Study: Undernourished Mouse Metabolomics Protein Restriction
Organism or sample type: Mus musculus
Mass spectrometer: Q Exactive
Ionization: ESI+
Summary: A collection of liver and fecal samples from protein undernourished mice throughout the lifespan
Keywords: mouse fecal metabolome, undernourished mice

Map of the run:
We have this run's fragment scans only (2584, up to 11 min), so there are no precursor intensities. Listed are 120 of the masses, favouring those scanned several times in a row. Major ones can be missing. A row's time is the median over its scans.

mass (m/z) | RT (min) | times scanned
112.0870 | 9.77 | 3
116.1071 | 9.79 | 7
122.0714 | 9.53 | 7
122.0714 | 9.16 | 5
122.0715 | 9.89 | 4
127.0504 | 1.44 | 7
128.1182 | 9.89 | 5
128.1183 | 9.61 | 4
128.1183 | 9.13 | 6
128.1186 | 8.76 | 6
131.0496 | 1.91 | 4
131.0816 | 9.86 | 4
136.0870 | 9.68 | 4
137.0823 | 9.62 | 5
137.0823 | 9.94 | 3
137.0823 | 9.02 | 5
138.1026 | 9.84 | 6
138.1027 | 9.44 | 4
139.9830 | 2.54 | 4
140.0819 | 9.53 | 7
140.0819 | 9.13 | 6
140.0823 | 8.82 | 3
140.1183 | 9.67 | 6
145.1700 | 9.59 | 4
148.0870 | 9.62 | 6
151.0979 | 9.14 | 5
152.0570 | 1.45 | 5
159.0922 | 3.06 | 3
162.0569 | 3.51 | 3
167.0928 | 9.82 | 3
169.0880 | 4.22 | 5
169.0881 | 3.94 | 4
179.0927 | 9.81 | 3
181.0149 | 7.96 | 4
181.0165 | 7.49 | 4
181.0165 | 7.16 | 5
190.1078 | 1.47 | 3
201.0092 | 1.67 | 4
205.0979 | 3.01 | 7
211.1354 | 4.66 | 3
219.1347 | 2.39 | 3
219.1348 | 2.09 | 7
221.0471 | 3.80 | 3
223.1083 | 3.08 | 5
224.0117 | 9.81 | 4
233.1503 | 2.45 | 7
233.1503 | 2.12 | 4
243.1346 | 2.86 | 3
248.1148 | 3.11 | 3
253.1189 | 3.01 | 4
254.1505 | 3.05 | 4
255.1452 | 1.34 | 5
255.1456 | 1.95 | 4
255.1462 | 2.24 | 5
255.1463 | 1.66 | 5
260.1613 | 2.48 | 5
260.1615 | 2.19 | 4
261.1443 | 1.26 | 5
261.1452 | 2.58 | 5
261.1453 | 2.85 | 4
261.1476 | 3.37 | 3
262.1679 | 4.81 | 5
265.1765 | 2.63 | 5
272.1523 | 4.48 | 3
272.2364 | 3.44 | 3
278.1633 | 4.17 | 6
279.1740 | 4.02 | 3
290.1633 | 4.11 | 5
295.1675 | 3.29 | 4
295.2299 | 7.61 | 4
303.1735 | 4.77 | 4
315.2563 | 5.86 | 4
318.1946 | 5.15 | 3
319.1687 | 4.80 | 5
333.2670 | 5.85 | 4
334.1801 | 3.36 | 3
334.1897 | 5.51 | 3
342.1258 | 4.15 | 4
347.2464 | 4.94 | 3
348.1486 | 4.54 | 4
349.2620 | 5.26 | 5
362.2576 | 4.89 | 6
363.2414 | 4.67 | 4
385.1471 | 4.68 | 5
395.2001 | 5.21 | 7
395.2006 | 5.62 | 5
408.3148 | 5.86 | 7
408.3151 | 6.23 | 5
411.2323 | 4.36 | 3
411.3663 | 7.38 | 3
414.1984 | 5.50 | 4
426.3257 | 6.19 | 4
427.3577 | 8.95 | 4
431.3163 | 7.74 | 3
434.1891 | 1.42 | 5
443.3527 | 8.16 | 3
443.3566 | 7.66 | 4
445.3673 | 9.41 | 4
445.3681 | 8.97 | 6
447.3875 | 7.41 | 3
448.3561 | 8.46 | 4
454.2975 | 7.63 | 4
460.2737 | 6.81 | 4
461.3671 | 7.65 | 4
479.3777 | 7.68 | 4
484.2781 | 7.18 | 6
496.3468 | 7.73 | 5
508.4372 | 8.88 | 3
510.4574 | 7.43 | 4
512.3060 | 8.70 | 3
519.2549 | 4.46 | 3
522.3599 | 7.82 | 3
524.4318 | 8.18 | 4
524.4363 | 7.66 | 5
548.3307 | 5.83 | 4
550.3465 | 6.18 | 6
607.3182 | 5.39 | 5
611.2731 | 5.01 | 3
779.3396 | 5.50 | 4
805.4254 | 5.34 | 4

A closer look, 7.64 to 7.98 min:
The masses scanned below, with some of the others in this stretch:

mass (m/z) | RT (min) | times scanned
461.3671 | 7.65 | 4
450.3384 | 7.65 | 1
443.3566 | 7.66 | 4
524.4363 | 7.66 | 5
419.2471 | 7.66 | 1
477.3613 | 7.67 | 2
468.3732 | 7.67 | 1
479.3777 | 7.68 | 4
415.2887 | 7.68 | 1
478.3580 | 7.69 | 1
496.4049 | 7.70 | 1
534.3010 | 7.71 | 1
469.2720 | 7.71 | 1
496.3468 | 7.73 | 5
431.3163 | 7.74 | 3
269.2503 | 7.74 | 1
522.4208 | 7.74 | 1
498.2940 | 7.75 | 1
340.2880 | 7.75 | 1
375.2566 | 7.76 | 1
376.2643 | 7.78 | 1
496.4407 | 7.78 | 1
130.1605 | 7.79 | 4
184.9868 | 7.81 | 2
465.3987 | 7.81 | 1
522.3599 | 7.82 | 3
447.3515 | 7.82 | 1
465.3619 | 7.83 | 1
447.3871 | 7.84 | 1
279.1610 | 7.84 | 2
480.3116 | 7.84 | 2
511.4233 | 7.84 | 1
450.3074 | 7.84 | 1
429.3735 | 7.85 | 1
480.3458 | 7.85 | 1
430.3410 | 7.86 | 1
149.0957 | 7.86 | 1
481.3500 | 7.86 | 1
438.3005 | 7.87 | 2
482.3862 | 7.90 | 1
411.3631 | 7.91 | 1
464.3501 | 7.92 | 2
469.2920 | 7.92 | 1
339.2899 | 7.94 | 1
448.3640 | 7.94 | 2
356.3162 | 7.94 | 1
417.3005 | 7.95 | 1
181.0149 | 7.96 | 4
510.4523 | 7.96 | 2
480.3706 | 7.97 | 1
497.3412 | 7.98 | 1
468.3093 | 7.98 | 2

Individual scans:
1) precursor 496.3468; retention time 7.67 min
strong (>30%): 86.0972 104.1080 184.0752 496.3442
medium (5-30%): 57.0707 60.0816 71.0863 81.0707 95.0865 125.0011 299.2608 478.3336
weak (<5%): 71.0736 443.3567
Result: Ion formula C24H51NO7P+; adduct and structure open. A better scan would help confirm this. Estimated probability 0.97.
Peak formulas, by exact mass: 496.3442: C24H51NO7P+ (precursor); 478.3336: C24H49NO6P+; 125.0011: C2H6O4P+; 104.1080: C5H14NO+; 95.0865: C7H11+; 86.0972: C5H12N+; 81.0707: C6H9+; 71.0863: C5H11+; 60.0816: C3H10N+; 57.0707: C4H9+

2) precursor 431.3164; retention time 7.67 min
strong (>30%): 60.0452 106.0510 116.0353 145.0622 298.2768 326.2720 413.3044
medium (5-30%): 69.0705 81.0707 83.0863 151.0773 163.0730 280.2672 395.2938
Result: Ion C22H43N2O6+, likely [M+H]+ of C22H42N2O6; structure open. A better scan would help confirm this. Estimated probability 0.84.
Peak formulas, by exact mass: 413.3044: C22H41N2O5+; 395.2938: C22H39N2O4+; 326.2720: C19H36NO3+; 298.2768: C18H36NO2+; 280.2672: C18H34NO+; 163.0730: C5H11N2O4+; 151.0773: C9H11O2+; 145.0622: C5H9N2O3+; 116.0353: C4H6NO3+; 106.0510: C3H8NO3+; 83.0863: C6H11+; 81.0707: C6H9+; 69.0705: C5H9+; 60.0452: C2H6NO+
Candidates for C22H42N2O6 [M+H]+, with the chance of each: 17% N-3-hydroxy-13-methyl-hexadecanoyl glycyl-serine, CC(C)CCCCCCCCCCCC(O)CC(=O)NCC(=O)NC(CO)C(=O)O; 4% CCCCCCCCCCCCCCC(O)CC(=O)NCC(=O)NC(CO)C(=O)O (in silico); 79% other

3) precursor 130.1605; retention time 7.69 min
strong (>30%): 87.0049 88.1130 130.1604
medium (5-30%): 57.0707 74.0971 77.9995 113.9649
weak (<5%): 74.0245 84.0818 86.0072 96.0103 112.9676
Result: Ion formula C8H20N+; adduct and structure open. A better scan would help confirm this.

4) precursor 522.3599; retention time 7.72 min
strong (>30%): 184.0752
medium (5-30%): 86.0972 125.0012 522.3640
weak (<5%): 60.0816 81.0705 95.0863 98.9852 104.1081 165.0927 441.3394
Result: Ion formula C26H53NO7P+; adduct and structure open. A better scan would help confirm this. Estimated probability 0.97.
Peak formulas, by exact mass: 165.0927: C10H13O2+; 125.0012: C2H6O4P+; 86.0972: C5H12N+; 60.0816: C3H10N+

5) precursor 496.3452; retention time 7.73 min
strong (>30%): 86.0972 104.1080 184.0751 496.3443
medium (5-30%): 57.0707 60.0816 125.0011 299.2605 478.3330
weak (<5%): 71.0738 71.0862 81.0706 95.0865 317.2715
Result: Ion formula C24H51NO7P+; adduct and structure open. Estimated probability 1.00.
Peak formulas, by exact mass: 496.3443: C24H51NO7P+ (precursor); 478.3330: C24H49NO6P+; 299.2605: C18H35O3+; 125.0011: C2H6O4P+; 104.1080: C5H14NO+; 86.0972: C5H12N+; 60.0816: C3H10N+; 57.0707: C4H9+

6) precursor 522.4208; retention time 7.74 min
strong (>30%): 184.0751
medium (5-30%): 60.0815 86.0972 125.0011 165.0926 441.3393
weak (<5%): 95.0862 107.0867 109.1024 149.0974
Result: Fragments with one fitting formula: 86.0972 C5H12N+, 60.0815 C3H10N+. Formula candidates: C31H56NO5+ 0.18. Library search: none.

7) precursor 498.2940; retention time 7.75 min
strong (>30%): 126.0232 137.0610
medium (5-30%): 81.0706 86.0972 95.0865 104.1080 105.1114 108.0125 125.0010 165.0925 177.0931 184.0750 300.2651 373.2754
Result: Fragments with one fitting formula: 104.1080 C5H14NO+, 95.0865 C7H11+, 86.0972 C5H12N+, 81.0706 C6H9+. Possible markers: 104.1080 (choline). No confident formula. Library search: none.

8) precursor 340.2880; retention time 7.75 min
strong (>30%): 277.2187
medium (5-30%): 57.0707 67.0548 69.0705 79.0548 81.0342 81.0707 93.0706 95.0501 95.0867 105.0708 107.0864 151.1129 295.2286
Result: Ion C20H38NO3+, likely [M+NH4]+ of C20H34O3; structure open. A better scan would help confirm this. Estimated probability 0.81.
Peak formulas, by exact mass: 295.2286: C18H31O3+; 277.2187: C18H29O2+; 151.1129: C10H15O+; 107.0864: C8H11+; 105.0708: C8H9+; 95.0867: C7H11+; 95.0501: C6H7O+; 93.0706: C7H9+; 81.0707: C6H9+; 81.0342: C5H5O+; 79.0548: C6H7+; 69.0705: C5H9+; 67.0548: C5H7+; 57.0707: C4H9+

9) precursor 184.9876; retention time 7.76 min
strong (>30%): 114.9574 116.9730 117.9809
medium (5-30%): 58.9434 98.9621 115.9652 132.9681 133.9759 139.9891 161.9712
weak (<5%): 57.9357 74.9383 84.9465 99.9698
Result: Likely inorganic or metal-containing ion. Estimated probability 0.80.

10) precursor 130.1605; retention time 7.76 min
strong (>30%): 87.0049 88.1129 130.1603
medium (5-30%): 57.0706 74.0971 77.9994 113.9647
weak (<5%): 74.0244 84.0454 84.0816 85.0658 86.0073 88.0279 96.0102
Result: Ion formula C8H20N+; adduct and structure open. A better scan would help confirm this.

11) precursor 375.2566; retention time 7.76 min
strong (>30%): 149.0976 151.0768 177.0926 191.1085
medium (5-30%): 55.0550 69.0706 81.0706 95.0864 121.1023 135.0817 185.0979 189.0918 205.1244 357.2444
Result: Ion formula C23H35O4+; adduct and structure open. A better scan would help confirm this. Estimated probability 0.96.
Peak formulas, by exact mass: 357.2444: C23H33O3+; 205.1244: C13H17O2+; 191.1085: C12H15O2+; 189.0918: C12H13O2+; 185.0979: C13H13O+; 177.0926: C11H13O2+; 151.0768: C9H11O2+; 149.0976: C10H13O+; 135.0817: C9H11O+; 121.1023: C9H13+; 95.0864: C7H11+; 81.0706: C6H9+; 69.0706: C5H9+; 55.0550: C4H7+
Candidates for C23H34O4 [M+H]+, with the chance of each: 23% CC(=CCCC1(C)CCc2cc(O)c(C)c(C)c2O1)CCCC(C)C(=O)O; 77% other

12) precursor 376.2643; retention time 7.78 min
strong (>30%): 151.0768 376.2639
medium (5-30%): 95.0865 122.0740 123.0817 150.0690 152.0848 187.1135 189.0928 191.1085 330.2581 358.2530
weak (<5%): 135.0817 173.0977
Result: Ion C21H34N3O3+, likely [M+H]+ of C21H33N3O3; structure open. Estimated probability 0.71.
Peak formulas, by exact mass: 376.2639: C21H34N3O3+ (precursor); 358.2530: C21H32N3O2+; 330.2581: C20H32N3O+; 191.1085: C12H15O2+; 189.0928: C12H13O2+; 187.1135: C13H15O+; 173.0977: C12H13O+; 151.0768: C9H11O2+; 123.0817: C8H11O+; 95.0865: C7H11+

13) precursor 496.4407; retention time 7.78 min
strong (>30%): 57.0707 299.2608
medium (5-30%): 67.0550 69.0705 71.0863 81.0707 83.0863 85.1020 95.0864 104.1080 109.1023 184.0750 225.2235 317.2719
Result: Formula candidates: C30H58NO4+ 0.51. Under C30H58NO4+: assigned ions: 317.2719 C18H37O4+, 299.2608 C18H35O3+, 225.2235 C15H29O+, 109.1023 C8H13+, 104.1080 C5H14NO+, 95.0864 C7H11+, 85.1020 C6H13+, 83.0863 C6H11+, 81.0707 C6H9+, 71.0863 C5H11+, 69.0705 C5H9+, 67.0550 C5H7+, 57.0707 C4H9+. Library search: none.

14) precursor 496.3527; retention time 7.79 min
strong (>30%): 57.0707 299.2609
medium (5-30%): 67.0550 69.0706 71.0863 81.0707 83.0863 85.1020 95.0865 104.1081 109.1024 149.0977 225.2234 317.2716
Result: Ion formula probably C24H50NO9+. A better scan would help confirm this. Estimated probability 0.84.
Peak formulas, by exact mass: 225.2234: C15H29O+; 149.0977: C10H13O+; 109.1024: C8H13+; 95.0865: C7H11+; 85.1020: C6H13+; 83.0863: C6H11+; 81.0707: C6H9+; 71.0863: C5H11+; 69.0706: C5H9+; 67.0550: C5H7+; 57.0707: C4H9+

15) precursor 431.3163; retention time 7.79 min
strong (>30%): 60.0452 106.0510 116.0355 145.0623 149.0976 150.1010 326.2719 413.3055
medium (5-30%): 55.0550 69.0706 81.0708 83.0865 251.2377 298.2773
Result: Ion C22H43N2O6+, likely [M+H]+ of C22H42N2O6; structure open. Estimated probability 1.00.
Peak formulas, by exact mass: 413.3055: C22H41N2O5+; 326.2719: C19H36NO3+; 298.2773: C18H36NO2+; 251.2377: C17H31O+; 149.0976: C10H13O+; 145.0623: C5H9N2O3+; 116.0355: C4H6NO3+; 106.0510: C3H8NO3+; 83.0865: C6H11+; 81.0708: C6H9+; 69.0706: C5H9+; 60.0452: C2H6NO+; 55.0550: C4H7+
Candidates for C22H42N2O6 [M+H]+, with the chance of each: 21% N-3-hydroxy-13-methyl-hexadecanoyl glycyl-serine, CC(C)CCCCCCCCCCCC(O)CC(=O)NCC(=O)NC(CO)C(=O)O; 5% CCCCCCCCCCCCCCC(O)CC(=O)NCC(=O)NC(CO)C(=O)O (in silico); 74% other

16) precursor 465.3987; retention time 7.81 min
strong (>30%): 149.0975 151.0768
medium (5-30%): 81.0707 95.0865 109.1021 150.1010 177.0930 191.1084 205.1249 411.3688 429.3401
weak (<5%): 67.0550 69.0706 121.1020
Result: Ion formula probably C29H53O4+. Another ion of the same compound would help confirm this. Estimated probability 0.68.
Peak formulas, by exact mass: 205.1249: C13H17O2+; 191.1084: C12H15O2+; 177.0930: C11H13O2+; 151.0768: C9H11O2+; 149.0975: C10H13O+; 109.1021: C8H13+; 95.0865: C7H11+; 81.0707: C6H9+; 69.0706: C5H9+; 67.0550: C5H7+

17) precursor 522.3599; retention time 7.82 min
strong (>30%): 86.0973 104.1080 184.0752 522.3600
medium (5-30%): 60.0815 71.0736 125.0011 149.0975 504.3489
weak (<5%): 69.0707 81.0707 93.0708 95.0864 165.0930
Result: Level 3: LPC 18:1 | C26H52NO7P | [M+H]+.
Peak formulas, by exact mass: 522.3600: C26H53NO7P+ (precursor); 504.3489: C26H51NO6P+; 149.0975: C10H13O+; 125.0011: C2H6O4P+; 104.1080: C5H14NO+; 86.0973: C5H12N+; 60.0815: C3H10N+

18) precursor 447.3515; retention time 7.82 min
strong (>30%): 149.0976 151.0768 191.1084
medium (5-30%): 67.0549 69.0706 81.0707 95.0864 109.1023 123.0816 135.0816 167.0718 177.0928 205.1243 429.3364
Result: Tentatively 13'-Carboxy-gamma-tocopherol, Cc1c(O)cc2c(c1C)OC(C)(CCCC(C)CCCC(C)CCCC(C)C(=O)O)CC2 or a related isomer (C28H46O4, [M+H]+). Estimated probability 0.57.
Peak formulas, by exact mass: 429.3364: C28H45O3+; 205.1243: C13H17O2+; 191.1084: C12H15O2+; 177.0928: C11H13O2+; 167.0718: C9H11O3+; 151.0768: C9H11O2+; 149.0976: C10H13O+; 135.0816: C9H11O+; 123.0816: C8H11O+; 109.1023: C8H13+; 95.0864: C7H11+; 81.0707: C6H9+; 69.0706: C5H9+; 67.0549: C5H7+

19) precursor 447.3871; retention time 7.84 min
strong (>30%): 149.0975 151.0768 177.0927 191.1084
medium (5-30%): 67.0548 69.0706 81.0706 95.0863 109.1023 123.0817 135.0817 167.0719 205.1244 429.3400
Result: Ion C29H51O3+, likely [M+H]+ of C29H50O3; structure open. Estimated probability 0.78.
Peak formulas, by exact mass: 205.1244: C13H17O2+; 191.1084: C12H15O2+; 177.0927: C11H13O2+; 167.0719: C9H11O3+; 151.0768: C9H11O2+; 149.0975: C10H13O+; 135.0817: C9H11O+; 123.0817: C8H11O+; 109.1023: C8H13+; 95.0863: C7H11+; 81.0706: C6H9+; 69.0706: C5H9+; 67.0548: C5H7+

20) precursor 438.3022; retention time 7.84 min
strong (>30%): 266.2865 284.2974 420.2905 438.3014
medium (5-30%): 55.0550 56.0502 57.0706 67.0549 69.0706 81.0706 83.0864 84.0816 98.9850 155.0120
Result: Level 3: C21H44NO6P | [M+H]+ | LPE O-16:1 or isomer. Double-bond position and branching are not determined.
Peak formulas, by exact mass: 438.3014: C21H45NO6P+ (precursor); 420.2905: C21H43NO5P+; 284.2974: C18H38NO+; 266.2865: C18H36N+; 98.9850: H4O4P+; 84.0816: C5H10N+; 83.0864: C6H11+; 81.0706: C6H9+

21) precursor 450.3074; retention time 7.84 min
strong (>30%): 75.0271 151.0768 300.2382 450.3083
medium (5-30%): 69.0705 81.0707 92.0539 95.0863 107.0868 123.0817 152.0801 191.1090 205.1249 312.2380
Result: Ion C26H44NO3S+, likely [M+H]+ of C26H43NO3S; structure open. Estimated probability 0.82.
Peak formulas, by exact mass: 450.3083: C26H44NO3S+ (precursor); 312.2380: C18H34NOS+; 300.2382: C17H34NOS+; 151.0768: C9H11O2+; 123.0817: C8H11O+; 107.0868: C8H11+; 95.0863: C7H11+; 92.0539: C3H10NS+; 81.0707: C6H9+; 75.0271: C3H7S+; 69.0705: C5H9+

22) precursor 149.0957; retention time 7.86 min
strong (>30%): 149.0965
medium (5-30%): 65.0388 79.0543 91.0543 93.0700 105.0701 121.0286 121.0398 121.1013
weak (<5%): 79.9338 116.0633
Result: Ion formula C10H13O+; adduct and structure open. Estimated probability 1.00.
Peak formulas, by exact mass: 149.0965: C10H13O+ (precursor); 121.1013: C9H13+; 105.0701: C8H9+; 93.0700: C7H9+; 91.0543: C7H7+; 79.0543: C6H7+; 65.0388: C5H5+
Candidates for C10H14O2 [M+H-H2O]+, with the chance of each: 46% Perillic acid, C=C(C)C1CC=C(C(=O)O)CC1; 54% other

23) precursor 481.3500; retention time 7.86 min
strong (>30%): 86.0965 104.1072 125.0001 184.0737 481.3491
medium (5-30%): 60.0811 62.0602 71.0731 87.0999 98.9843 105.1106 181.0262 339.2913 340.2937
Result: Likely the lipid LPC O-16:1 (C24H50NO6P, [M+H]+). The selected precursor is its M+1 isotope peak. Estimated probability 0.77.

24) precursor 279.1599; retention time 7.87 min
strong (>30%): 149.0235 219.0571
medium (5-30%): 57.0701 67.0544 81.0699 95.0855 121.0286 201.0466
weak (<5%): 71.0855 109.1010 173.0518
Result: Likely Dibutyl phthalate, CCCCOC(=O)c1ccccc1C(=O)OCCCC or a close isomer (C16H22O4, [M+H]+). Estimated probability 0.80.
Peak formulas, by exact mass: 149.0235: C8H5O3+; 121.0286: C7H5O2+; 95.0855: C7H11+; 81.0699: C6H9+; 67.0544: C5H7+; 57.0701: C4H9+

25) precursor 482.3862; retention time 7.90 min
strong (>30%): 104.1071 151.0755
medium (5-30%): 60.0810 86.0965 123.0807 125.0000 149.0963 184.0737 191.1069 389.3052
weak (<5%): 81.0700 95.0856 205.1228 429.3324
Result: Ion formula probably C28H52NO5+. A better scan would help confirm this. Estimated probability 0.87.
Peak formulas, by exact mass: 389.3052: C25H41O3+; 191.1069: C12H15O2+; 151.0755: C9H11O2+; 149.0963: C10H13O+; 123.0807: C8H11O+; 95.0856: C7H11+

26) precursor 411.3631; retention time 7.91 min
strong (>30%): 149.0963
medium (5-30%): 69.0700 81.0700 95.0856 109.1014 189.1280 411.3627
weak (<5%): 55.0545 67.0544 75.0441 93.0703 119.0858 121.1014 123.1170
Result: Comes out with scan 19, and the two masses fit one molecule, C29H50O3, as [M+H]+ there and [M+H-2H2O]+ here. From this scan alone: Fragments with one fitting formula: 69.0700 C5H9+. Formula candidates: C29H47O+ 0.32. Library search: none. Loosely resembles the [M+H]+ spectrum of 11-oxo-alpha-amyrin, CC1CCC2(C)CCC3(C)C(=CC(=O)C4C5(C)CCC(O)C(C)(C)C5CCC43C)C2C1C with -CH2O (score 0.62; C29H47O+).

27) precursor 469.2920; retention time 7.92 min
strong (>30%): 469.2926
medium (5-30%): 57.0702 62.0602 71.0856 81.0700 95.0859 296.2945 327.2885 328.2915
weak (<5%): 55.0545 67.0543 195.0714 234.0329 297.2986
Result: Likely the lipid LPG O-16:1 (C22H45O8P, [M+H]+). A better scan would help confirm this. Estimated probability 0.86.
Peak formulas, by exact mass: 469.2926: C22H46O8P+ (precursor); 327.2885: C20H39O3+; 95.0859: C7H11+; 81.0700: C6H9+; 71.0856: C5H11+; 67.0543: C5H7+; 57.0702: C4H9+; 55.0545: C4H7+

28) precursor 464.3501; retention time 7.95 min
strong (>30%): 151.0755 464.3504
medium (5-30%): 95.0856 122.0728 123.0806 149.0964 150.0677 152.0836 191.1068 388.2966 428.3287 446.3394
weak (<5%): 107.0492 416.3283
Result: Neutral losses: H2O to 446.3394, 2 H2O to 428.3287. Formula candidates: C31H46NO2+ 0.54; C26H46N3O4+ 0.31; C24H51NO5P+ 0.14. Under C31H46NO2+: assigned ions: 446.3394 C31H44NO+, 428.3287 C31H42N+, 416.3283 C30H42N+, 388.2966 C28H38N+, 191.1068 C12H15O2+, 151.0755 C9H11O2+, 149.0964 C10H13O+, 123.0806 C8H11O+, 95.0856 C7H11+. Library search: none.

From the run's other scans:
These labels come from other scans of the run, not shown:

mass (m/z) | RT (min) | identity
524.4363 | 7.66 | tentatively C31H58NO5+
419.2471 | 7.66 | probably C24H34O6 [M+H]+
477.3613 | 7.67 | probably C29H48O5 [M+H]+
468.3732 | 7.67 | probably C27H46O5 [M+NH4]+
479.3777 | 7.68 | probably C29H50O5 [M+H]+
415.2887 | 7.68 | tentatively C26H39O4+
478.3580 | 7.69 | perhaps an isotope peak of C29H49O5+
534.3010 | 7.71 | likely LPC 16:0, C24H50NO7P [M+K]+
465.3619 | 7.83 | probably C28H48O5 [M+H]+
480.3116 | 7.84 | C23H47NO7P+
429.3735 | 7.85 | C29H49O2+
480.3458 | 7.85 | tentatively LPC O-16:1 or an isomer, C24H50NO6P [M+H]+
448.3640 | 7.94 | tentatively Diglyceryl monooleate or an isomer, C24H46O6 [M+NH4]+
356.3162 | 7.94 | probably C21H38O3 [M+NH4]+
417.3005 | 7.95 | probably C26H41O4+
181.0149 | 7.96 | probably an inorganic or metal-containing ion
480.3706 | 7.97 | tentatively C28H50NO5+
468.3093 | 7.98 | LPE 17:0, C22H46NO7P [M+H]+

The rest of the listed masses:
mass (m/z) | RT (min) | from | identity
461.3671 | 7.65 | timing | probably [M+H-H2O]+ of the molecule that gives 479.3777 (C29H50O5)
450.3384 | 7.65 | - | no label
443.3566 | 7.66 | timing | probably [M+H-2H2O]+ of the molecule that gives 479.3777 (C29H50O5)
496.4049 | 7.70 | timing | probably [M+NH4]+ of the molecule that gives 479.3777 (C29H50O5)
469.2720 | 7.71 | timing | probably [M+K]+ of the molecule that gives 431.3163 (C22H42N2O6)
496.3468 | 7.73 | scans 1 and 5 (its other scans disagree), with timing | probably [M+H]+ of the molecule that gives 534.3010 (likely LPC 16:0)
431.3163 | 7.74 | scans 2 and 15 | probably C22H42N2O6 [M+H]+
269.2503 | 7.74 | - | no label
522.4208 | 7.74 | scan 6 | no label
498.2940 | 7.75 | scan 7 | no label
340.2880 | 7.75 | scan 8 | probably C20H34O3 [M+NH4]+
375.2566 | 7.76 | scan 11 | probably C23H35O4+
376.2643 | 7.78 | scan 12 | probably C21H33N3O3 [M+H]+
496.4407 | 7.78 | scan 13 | no label
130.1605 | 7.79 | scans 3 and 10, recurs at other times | probably C8H20N+ (perhaps background, or a peak's tail)
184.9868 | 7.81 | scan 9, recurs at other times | probably an inorganic or metal-containing ion (perhaps background, or a peak's tail)
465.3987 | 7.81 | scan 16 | tentatively C29H53O4+
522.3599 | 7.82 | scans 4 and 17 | LPC 18:1, C26H52NO7P [M+H]+
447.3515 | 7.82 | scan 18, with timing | tentatively 13'-Carboxy-gamma-tocopherol or an isomer, C28H46O4 [M+H]+, though it may just be [M+H-H2O]+ of the molecule that gives 465.3619 (C28H48O5)
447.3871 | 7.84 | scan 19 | probably C29H50O3 [M+H]+
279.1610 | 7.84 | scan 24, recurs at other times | likely Dibutyl phthalate or an isomer, C16H22O4 [M+H]+, usually a lab contaminant (perhaps background, or a peak's tail)
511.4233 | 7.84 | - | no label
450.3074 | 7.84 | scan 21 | probably C26H43NO3S [M+H]+
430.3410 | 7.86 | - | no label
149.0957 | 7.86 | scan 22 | C10H13O+
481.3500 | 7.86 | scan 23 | perhaps an isotope peak of C24H51NO6P+
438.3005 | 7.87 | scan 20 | tentatively LPE O-16:1 or an isomer, C21H44NO6P [M+H]+
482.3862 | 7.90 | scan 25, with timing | probably [M+NH4]+ of the molecule that gives 465.3619 (C28H48O5)
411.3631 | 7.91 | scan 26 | no label
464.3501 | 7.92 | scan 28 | no label
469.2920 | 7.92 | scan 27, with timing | likely LPG O-16:1, C22H45O8P [M+H]+, though it may just be [M+K]+ of the molecule that gives 448.3640 (tentatively Diglyceryl monooleate or an isomer)
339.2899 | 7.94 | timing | probably [M+H]+ of the molecule that gives 356.3162 (C21H38O3)
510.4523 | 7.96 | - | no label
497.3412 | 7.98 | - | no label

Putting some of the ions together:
- At 7.68 min, 4 masses probably come from one molecule, C29H50O5: 479.3777 [M+H]+, 496.4049 [M+NH4]+, 461.3671 [M+H-H2O]+ and 443.3566 [M+H-2H2O]+.
- At 7.71 min, 2 masses probably come from one molecule, likely LPC 16:0 (C24H50NO7P): 534.3010 [M+K]+ and 496.3468 [M+H]+.
- At 7.74 min, 2 masses probably come from one molecule, C22H42N2O6: 431.3163 [M+H]+ and 469.2720 [M+K]+.
- At 7.83 min, 2 masses probably come from one molecule, C28H48O5: 465.3619 [M+H]+ and 482.3862 [M+NH4]+.
- At 7.94 min, 2 masses probably come from one molecule, C21H38O3: 356.3162 [M+NH4]+ and 339.2899 [M+H]+.